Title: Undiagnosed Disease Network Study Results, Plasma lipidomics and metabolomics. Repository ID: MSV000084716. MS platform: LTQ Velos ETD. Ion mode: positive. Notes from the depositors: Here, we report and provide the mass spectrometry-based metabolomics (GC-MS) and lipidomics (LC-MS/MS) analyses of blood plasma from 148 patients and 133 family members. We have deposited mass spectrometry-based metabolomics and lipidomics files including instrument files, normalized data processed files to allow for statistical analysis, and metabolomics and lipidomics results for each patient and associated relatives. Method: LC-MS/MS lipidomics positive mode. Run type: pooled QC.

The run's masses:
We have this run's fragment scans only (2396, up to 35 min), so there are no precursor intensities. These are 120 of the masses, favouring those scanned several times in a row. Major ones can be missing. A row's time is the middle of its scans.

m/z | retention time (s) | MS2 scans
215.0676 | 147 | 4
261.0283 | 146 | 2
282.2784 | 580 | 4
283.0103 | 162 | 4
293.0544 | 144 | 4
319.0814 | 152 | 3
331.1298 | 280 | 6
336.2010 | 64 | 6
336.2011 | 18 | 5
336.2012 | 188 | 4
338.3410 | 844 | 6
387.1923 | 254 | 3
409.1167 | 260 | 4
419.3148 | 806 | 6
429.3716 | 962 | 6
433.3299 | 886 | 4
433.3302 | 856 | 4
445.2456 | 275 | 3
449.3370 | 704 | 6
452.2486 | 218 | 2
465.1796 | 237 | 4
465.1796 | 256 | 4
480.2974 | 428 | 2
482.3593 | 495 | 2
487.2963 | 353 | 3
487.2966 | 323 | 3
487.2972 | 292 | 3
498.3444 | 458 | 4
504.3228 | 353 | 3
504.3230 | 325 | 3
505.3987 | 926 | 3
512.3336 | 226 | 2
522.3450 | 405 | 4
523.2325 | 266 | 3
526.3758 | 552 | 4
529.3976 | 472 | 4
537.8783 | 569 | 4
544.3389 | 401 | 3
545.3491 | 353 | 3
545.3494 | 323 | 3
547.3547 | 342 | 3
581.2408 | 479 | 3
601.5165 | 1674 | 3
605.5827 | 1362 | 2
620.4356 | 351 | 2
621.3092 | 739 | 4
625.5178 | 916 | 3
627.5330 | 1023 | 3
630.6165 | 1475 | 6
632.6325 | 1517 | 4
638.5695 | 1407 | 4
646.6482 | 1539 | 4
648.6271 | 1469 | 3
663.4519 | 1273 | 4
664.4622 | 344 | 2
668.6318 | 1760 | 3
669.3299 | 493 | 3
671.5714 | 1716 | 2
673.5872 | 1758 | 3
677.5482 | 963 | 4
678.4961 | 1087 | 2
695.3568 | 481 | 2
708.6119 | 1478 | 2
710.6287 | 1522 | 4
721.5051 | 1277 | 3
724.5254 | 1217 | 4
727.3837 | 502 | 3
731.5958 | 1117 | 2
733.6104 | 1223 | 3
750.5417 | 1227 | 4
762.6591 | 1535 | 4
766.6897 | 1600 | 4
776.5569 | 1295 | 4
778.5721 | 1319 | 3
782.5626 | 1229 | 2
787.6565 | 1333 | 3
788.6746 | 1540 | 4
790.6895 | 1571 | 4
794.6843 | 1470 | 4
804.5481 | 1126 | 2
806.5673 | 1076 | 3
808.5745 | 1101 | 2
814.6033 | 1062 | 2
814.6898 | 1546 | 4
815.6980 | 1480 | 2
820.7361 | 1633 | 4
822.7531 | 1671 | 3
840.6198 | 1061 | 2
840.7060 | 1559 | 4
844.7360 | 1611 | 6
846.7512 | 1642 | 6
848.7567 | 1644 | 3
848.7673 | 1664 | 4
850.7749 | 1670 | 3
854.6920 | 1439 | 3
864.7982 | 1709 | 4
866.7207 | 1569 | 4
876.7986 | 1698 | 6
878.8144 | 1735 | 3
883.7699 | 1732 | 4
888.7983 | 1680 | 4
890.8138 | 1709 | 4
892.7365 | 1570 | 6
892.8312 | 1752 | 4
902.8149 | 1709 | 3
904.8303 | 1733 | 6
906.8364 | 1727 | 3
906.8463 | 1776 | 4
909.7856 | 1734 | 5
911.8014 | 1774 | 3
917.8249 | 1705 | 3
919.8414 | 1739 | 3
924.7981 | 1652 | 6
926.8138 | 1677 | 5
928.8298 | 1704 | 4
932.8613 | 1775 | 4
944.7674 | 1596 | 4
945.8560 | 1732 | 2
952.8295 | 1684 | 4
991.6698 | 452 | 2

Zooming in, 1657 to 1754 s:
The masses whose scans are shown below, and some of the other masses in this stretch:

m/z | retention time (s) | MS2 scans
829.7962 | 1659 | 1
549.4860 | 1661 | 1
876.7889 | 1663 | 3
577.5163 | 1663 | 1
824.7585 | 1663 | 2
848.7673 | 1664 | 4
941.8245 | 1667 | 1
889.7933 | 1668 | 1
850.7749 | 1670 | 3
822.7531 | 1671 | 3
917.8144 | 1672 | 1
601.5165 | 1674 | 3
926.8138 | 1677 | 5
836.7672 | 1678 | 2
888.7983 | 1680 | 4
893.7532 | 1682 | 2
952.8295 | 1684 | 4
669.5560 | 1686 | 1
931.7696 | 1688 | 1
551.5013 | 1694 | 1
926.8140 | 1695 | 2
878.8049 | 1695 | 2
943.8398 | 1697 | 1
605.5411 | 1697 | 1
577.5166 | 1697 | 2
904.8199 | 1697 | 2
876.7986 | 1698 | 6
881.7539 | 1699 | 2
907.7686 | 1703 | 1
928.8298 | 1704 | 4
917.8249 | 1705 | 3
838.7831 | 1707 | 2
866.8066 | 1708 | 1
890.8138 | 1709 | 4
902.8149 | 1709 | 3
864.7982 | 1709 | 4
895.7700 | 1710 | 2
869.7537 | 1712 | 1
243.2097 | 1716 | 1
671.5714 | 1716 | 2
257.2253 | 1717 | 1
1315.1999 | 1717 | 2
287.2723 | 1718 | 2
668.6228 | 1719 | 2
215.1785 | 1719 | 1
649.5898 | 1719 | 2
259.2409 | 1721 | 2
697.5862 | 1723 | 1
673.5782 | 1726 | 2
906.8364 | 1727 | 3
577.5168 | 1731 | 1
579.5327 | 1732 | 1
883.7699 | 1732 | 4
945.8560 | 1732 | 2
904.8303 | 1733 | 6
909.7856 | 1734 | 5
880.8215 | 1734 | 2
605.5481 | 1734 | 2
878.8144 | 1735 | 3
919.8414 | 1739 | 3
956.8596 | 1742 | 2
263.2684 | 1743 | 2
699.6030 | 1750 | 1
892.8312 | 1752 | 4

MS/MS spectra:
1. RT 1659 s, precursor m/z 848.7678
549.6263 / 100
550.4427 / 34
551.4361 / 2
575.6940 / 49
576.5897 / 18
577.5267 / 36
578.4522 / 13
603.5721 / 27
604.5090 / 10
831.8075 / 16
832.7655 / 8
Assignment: Ion formula probably C53H102NO6+.

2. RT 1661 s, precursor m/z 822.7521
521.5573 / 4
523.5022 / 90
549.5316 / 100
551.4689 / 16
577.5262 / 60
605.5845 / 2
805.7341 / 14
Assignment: Ion formula probably C51H100NO6+. A better scan would help confirm this.

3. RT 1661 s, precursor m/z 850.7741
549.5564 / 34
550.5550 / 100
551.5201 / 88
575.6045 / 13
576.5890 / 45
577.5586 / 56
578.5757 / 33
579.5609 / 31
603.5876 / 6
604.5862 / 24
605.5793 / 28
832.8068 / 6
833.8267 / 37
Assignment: Ion formula probably C53H102NO6+. What was isolated is the M+2 isotope of that ion.

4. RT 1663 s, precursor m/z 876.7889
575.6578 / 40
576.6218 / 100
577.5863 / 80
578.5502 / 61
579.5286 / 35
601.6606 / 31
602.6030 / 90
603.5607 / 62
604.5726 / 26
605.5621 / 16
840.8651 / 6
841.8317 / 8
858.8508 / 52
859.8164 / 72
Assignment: Ion formula probably C55H104NO6+. What was isolated is the M+2 isotope of that ion.

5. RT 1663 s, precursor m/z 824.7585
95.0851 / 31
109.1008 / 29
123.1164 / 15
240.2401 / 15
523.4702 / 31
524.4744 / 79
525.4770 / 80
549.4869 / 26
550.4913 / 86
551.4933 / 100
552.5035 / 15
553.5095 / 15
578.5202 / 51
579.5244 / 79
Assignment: Ion formula probably C51H100NO6+. What was isolated is the M+2 isotope of that ion.

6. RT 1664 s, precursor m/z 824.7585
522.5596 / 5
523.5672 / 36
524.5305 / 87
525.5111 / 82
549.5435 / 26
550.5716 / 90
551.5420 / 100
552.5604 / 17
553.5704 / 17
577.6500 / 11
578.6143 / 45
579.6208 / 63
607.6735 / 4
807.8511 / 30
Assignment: Ion formula probably C51H100NO6+. What was isolated is the M+2 isotope of that ion.

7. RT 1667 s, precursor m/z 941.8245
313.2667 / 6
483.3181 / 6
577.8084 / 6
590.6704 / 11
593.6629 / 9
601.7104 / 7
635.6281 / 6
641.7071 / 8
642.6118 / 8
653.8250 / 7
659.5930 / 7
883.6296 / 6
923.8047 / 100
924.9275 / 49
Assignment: Ion formula probably C59H109N2O6+. This ion alone may not settle the call.

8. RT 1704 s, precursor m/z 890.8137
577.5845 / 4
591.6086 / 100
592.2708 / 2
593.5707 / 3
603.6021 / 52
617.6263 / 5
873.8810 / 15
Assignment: Ion formula probably C56H108NO6+.
Peaks:
591.6086 C40H79O2+

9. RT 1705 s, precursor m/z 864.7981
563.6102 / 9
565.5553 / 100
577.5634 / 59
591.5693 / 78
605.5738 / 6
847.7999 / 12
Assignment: Ion formula probably C54H106NO6+.
Peaks:
591.5693 C39H75O3+
565.5553 C37H73O3+
563.6102 C39H79O+

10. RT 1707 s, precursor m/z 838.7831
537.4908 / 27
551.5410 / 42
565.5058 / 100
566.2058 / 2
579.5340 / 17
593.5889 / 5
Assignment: Ion formula C52H104NO6+; adduct and structure open. Confidence 0.90. Likely class: Glycerolipids. A better scan would help confirm this.
Peaks:
579.5340 C37H71O4+
551.5410 C36H71O3+

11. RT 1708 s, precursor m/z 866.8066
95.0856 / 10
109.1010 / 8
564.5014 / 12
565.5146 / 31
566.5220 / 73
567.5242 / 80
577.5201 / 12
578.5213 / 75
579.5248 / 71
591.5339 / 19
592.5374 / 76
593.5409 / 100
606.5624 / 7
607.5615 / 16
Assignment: Ion formula probably C54H106NO6+. What was isolated is the M+2 isotope of that ion.

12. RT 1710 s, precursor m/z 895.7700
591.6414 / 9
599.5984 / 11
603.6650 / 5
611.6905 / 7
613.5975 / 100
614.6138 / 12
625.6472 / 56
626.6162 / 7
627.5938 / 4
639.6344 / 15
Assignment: Ion formula C56H104NaO6+; adduct and structure open. A better scan would help confirm this.

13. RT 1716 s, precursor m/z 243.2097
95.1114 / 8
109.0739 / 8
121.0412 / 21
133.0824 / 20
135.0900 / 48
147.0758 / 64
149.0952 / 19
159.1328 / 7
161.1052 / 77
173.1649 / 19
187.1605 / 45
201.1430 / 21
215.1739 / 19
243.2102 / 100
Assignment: Ion formula C18H27+; adduct and structure open. A better scan would help confirm this. Much of the strong signal is not assigned to this ion.

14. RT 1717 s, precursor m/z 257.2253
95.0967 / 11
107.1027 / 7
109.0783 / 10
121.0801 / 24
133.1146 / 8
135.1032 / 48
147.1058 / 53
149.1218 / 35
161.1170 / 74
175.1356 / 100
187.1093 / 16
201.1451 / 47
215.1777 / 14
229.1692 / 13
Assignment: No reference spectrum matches. No confident formula. Mass differences fit C3H6 to 215.1777.

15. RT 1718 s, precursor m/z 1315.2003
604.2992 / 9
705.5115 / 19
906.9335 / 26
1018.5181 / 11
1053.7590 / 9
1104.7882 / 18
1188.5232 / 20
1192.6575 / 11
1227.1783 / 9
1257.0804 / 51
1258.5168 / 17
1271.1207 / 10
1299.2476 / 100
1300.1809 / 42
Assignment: Ion formula probably C90H156NO4+. This ion alone may not settle the call. Much of the strong signal is not assigned to this ion.

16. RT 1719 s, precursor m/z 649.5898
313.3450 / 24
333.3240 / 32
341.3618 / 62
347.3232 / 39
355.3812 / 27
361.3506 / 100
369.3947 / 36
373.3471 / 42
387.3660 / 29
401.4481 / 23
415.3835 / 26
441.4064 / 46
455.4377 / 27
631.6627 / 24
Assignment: Ion formula probably C45H77O2+. A better scan would help confirm this.

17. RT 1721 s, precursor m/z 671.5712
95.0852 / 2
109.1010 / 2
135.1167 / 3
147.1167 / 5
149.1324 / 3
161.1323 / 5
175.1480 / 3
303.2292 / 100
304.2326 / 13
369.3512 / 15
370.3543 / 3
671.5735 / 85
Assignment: A weak lead: CE 18:2, C45H76O2, [M+Na]+. Confidence 0.58.
Peaks:
671.5735 precursor
369.3512 C27H45+
303.2292 C18H32NaO2+
161.1323 C12H17+
147.1167 C11H15+

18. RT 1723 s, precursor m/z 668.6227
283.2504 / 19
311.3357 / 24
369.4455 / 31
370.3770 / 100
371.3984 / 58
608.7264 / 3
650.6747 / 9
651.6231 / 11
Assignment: Ion formula probably C45H80NO2+. What was isolated is the M+2 isotope of that ion.

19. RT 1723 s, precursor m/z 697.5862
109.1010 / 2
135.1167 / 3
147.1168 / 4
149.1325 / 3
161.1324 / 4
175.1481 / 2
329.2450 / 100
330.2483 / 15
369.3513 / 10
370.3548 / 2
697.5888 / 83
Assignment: A weak lead: CE 20:3, C47H78O2, [M+Na]+. Confidence 0.52.
Peaks:
697.5888 precursor
369.3513 C27H45+
329.2450 C20H34NaO2+
161.1324 C12H17+
147.1168 C11H15+

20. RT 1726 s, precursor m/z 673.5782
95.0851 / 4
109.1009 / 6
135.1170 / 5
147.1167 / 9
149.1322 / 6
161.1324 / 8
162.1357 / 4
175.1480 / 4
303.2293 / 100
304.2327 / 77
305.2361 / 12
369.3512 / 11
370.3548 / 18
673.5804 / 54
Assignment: Probably CE 18:2, C45H76O2, as [M+Na]+. What was isolated is the M+2 isotope of that ion. Confidence 0.83.

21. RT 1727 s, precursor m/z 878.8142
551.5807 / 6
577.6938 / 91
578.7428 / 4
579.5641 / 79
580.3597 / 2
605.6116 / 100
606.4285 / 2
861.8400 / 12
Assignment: Ion formula probably C55H108NO6+.

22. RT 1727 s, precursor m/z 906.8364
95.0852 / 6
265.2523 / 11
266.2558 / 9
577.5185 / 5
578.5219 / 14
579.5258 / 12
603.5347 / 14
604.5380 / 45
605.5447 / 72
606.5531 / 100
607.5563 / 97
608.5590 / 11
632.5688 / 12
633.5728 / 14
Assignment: Ion formula probably C57H110NO6+. What was isolated is the M+2 isotope of that ion.

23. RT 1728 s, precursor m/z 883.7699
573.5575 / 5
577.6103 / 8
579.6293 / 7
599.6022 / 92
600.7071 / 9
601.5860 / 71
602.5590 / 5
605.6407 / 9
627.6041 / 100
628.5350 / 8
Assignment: Likely formula C55H104O6 ([M+Na]+, ion C55H104NaO6+). Confidence 0.92. Likely class: Glycerolipids. A better scan would help confirm this.
Peaks:
601.5860 C39H78NaO2+

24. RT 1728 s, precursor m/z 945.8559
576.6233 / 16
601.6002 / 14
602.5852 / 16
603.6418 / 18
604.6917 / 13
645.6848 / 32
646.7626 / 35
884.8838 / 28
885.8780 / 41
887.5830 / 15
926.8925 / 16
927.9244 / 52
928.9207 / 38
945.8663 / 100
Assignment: Ion formula probably C59H113N2O6+. This ion alone may not settle the call.

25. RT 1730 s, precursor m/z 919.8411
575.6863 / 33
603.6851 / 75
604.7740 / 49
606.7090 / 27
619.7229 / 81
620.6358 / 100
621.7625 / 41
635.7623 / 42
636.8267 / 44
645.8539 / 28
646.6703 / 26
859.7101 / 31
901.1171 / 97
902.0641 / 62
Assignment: Ion formula probably C57H111N2O6+. This ion alone may not settle the call.

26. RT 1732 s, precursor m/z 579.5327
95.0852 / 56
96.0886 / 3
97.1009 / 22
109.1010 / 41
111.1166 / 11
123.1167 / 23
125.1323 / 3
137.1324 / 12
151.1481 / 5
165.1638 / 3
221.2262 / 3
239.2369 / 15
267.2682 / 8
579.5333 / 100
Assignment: Ion formula probably C37H71O4+.
Peaks:
579.5333 precursor
267.2682 C18H35O+
239.2369 C16H31O+
221.2262 C16H29+
165.1638 C12H21+
151.1481 C11H19+
137.1324 C10H17+
125.1323 C9H17+
123.1167 C9H15+
111.1166 C8H15+
109.1010 C8H13+
97.1009 C7H13+
95.0852 C7H11+

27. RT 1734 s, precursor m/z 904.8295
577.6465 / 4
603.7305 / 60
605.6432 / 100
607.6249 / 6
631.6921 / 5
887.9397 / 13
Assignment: Ion formula probably C57H110NO6+. A better scan would help confirm this. Confidence 0.71.

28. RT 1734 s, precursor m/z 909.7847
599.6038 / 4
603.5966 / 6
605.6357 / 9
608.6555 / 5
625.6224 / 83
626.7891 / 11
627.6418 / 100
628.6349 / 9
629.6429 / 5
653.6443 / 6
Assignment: Likely formula C57H106O6 ([M+Na]+, ion C57H106NaO6+). Confidence 0.89. Likely class: Glycerolipids. A better scan would help confirm this.
Peaks:
653.6443 C42H85O4+
625.6224 C42H82NaO+

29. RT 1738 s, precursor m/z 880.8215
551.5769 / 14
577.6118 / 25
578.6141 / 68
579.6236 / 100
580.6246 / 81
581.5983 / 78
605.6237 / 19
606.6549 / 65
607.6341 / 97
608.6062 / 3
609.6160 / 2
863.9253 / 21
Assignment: Ion formula probably C55H108NO6+. What was isolated is the M+2 isotope of that ion.

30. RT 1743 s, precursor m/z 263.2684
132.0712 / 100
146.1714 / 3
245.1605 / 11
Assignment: Ion formula probably C14H35N2O2+. A better scan would help confirm this. Much of the strong signal is not assigned to this ion.

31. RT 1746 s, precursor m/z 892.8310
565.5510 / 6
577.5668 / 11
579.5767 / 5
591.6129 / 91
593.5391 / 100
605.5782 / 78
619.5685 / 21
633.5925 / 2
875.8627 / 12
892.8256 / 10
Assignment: Ion formula probably C56H110NO6+.

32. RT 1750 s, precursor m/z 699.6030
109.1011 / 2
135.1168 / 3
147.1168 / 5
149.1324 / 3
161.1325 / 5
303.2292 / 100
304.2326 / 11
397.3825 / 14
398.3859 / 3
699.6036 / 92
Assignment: Likely SE 29:1/18:2, CCCCCC=CCC=CCCCCCCCC(=O)OC1CCC2(C)C(=CCC3C2CCC2(C)C(C(C)CCC(CC)C(C)C)CCC32)C1 or a close isomer (C47H80O2, [M+Na]+). Confidence 0.78. Likely class: Steroids and steroid derivatives.
Peaks:
699.6036 precursor
397.3825 C29H49+
303.2292 C18H32NaO2+
161.1325 C12H17+
147.1168 C11H15+

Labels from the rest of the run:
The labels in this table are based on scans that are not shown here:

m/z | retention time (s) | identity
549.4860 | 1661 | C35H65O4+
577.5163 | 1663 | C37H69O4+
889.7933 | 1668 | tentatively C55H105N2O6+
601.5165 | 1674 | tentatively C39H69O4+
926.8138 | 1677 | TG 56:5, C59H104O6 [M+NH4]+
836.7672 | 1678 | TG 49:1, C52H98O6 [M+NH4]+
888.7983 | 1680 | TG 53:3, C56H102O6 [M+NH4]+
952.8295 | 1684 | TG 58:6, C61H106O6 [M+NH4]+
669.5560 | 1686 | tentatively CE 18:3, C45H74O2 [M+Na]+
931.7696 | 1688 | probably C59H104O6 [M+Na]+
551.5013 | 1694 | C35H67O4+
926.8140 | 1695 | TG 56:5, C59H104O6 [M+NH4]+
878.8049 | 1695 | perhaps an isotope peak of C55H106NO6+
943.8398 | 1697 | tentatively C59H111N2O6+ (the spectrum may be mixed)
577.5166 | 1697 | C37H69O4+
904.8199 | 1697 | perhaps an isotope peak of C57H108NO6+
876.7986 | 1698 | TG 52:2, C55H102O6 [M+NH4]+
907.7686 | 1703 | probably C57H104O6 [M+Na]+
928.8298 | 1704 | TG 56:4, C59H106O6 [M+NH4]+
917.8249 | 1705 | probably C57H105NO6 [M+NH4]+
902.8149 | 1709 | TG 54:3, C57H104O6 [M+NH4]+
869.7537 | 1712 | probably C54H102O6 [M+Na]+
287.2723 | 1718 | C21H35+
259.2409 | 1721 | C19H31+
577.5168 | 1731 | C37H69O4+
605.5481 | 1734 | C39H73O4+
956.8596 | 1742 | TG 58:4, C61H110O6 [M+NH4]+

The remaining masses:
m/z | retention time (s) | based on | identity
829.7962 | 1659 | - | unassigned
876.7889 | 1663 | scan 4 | perhaps an isotope peak of C55H104NO6+
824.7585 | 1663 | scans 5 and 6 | perhaps an isotope peak of C51H100NO6+
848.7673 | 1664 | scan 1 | tentatively C53H102NO6+
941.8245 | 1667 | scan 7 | tentatively C59H109N2O6+
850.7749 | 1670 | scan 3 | perhaps an isotope peak of C53H102NO6+
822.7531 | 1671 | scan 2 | tentatively C51H100NO6+
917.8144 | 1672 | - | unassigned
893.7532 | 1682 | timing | probably [M+Na]+ of the molecule that gives 888.7983 (TG 53:3)
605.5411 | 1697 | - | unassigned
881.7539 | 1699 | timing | probably [M+Na]+ of the molecule that gives 876.7986 (TG 52:2)
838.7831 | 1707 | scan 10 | probably C52H104NO6+
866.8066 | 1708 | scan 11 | perhaps an isotope peak of C54H106NO6+
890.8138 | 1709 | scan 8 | tentatively C56H108NO6+
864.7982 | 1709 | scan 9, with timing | probably [M+NH4]+ of the molecule that gives 869.7537 (C54H102O6)
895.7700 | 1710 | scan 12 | probably C56H104NaO6+
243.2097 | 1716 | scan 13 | probably C18H27+ (the spectrum may be mixed)
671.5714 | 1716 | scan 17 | tentatively CE 18:2, C45H76O2 [M+Na]+
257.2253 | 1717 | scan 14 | unassigned
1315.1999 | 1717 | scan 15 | tentatively C90H156NO4+ (the spectrum may be mixed)
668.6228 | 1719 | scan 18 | perhaps an isotope peak of C45H80NO2+
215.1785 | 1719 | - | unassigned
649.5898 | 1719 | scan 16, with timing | probably [M+H]+ of the molecule that gives 671.5714 (tentatively CE 18:2)
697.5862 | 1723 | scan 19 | tentatively CE 20:3, C47H78O2 [M+Na]+
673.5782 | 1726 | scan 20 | perhaps an isotope peak of C45H76NaO2+
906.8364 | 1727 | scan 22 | perhaps an isotope peak of C57H110NO6+
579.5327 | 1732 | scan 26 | tentatively C37H71O4+
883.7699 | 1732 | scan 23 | probably C55H104O6 [M+Na]+
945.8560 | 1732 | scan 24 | tentatively C59H113N2O6+
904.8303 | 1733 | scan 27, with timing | probably [M+NH4]+ of the molecule that gives 909.7856 (C57H106O6)
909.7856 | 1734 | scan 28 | probably C57H106O6 [M+Na]+
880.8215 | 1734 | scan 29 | perhaps an isotope peak of C55H108NO6+
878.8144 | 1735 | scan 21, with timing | probably [M+NH4]+ of the molecule that gives 883.7699 (C55H104O6)
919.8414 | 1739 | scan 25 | tentatively C57H111N2O6+
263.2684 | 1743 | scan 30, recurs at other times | tentatively C14H35N2O2+ (the spectrum may be mixed) (perhaps background, or a peak's tail)
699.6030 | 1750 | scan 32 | likely SE 29:1/18:2 or an isomer, C47H80O2 [M+Na]+
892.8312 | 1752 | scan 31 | tentatively C56H110NO6+

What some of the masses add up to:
- At 1680 s, 2 masses probably come from one molecule, TG 53:3 (C56H102O6): 888.7983 [M+NH4]+ and 893.7532 [M+Na]+.
- At 1698 s, 2 masses probably come from one molecule, TG 52:2 (C55H102O6): 876.7986 [M+NH4]+ and 881.7539 [M+Na]+.
- At 1712 s, 2 masses probably come from one molecule, C54H102O6: 869.7537 [M+Na]+ and 864.7982 [M+NH4]+.
- At 1716 s, 2 masses probably come from one molecule, tentatively CE 18:2 (C45H76O2): 671.5714 [M+Na]+ and 649.5898 [M+H]+.
- At 1732 s, 2 masses probably come from one molecule, C55H104O6: 883.7699 [M+Na]+ and 878.8144 [M+NH4]+.
- At 1734 s, 2 masses probably come from one molecule, C57H106O6: 909.7856 [M+Na]+ and 904.8303 [M+NH4]+.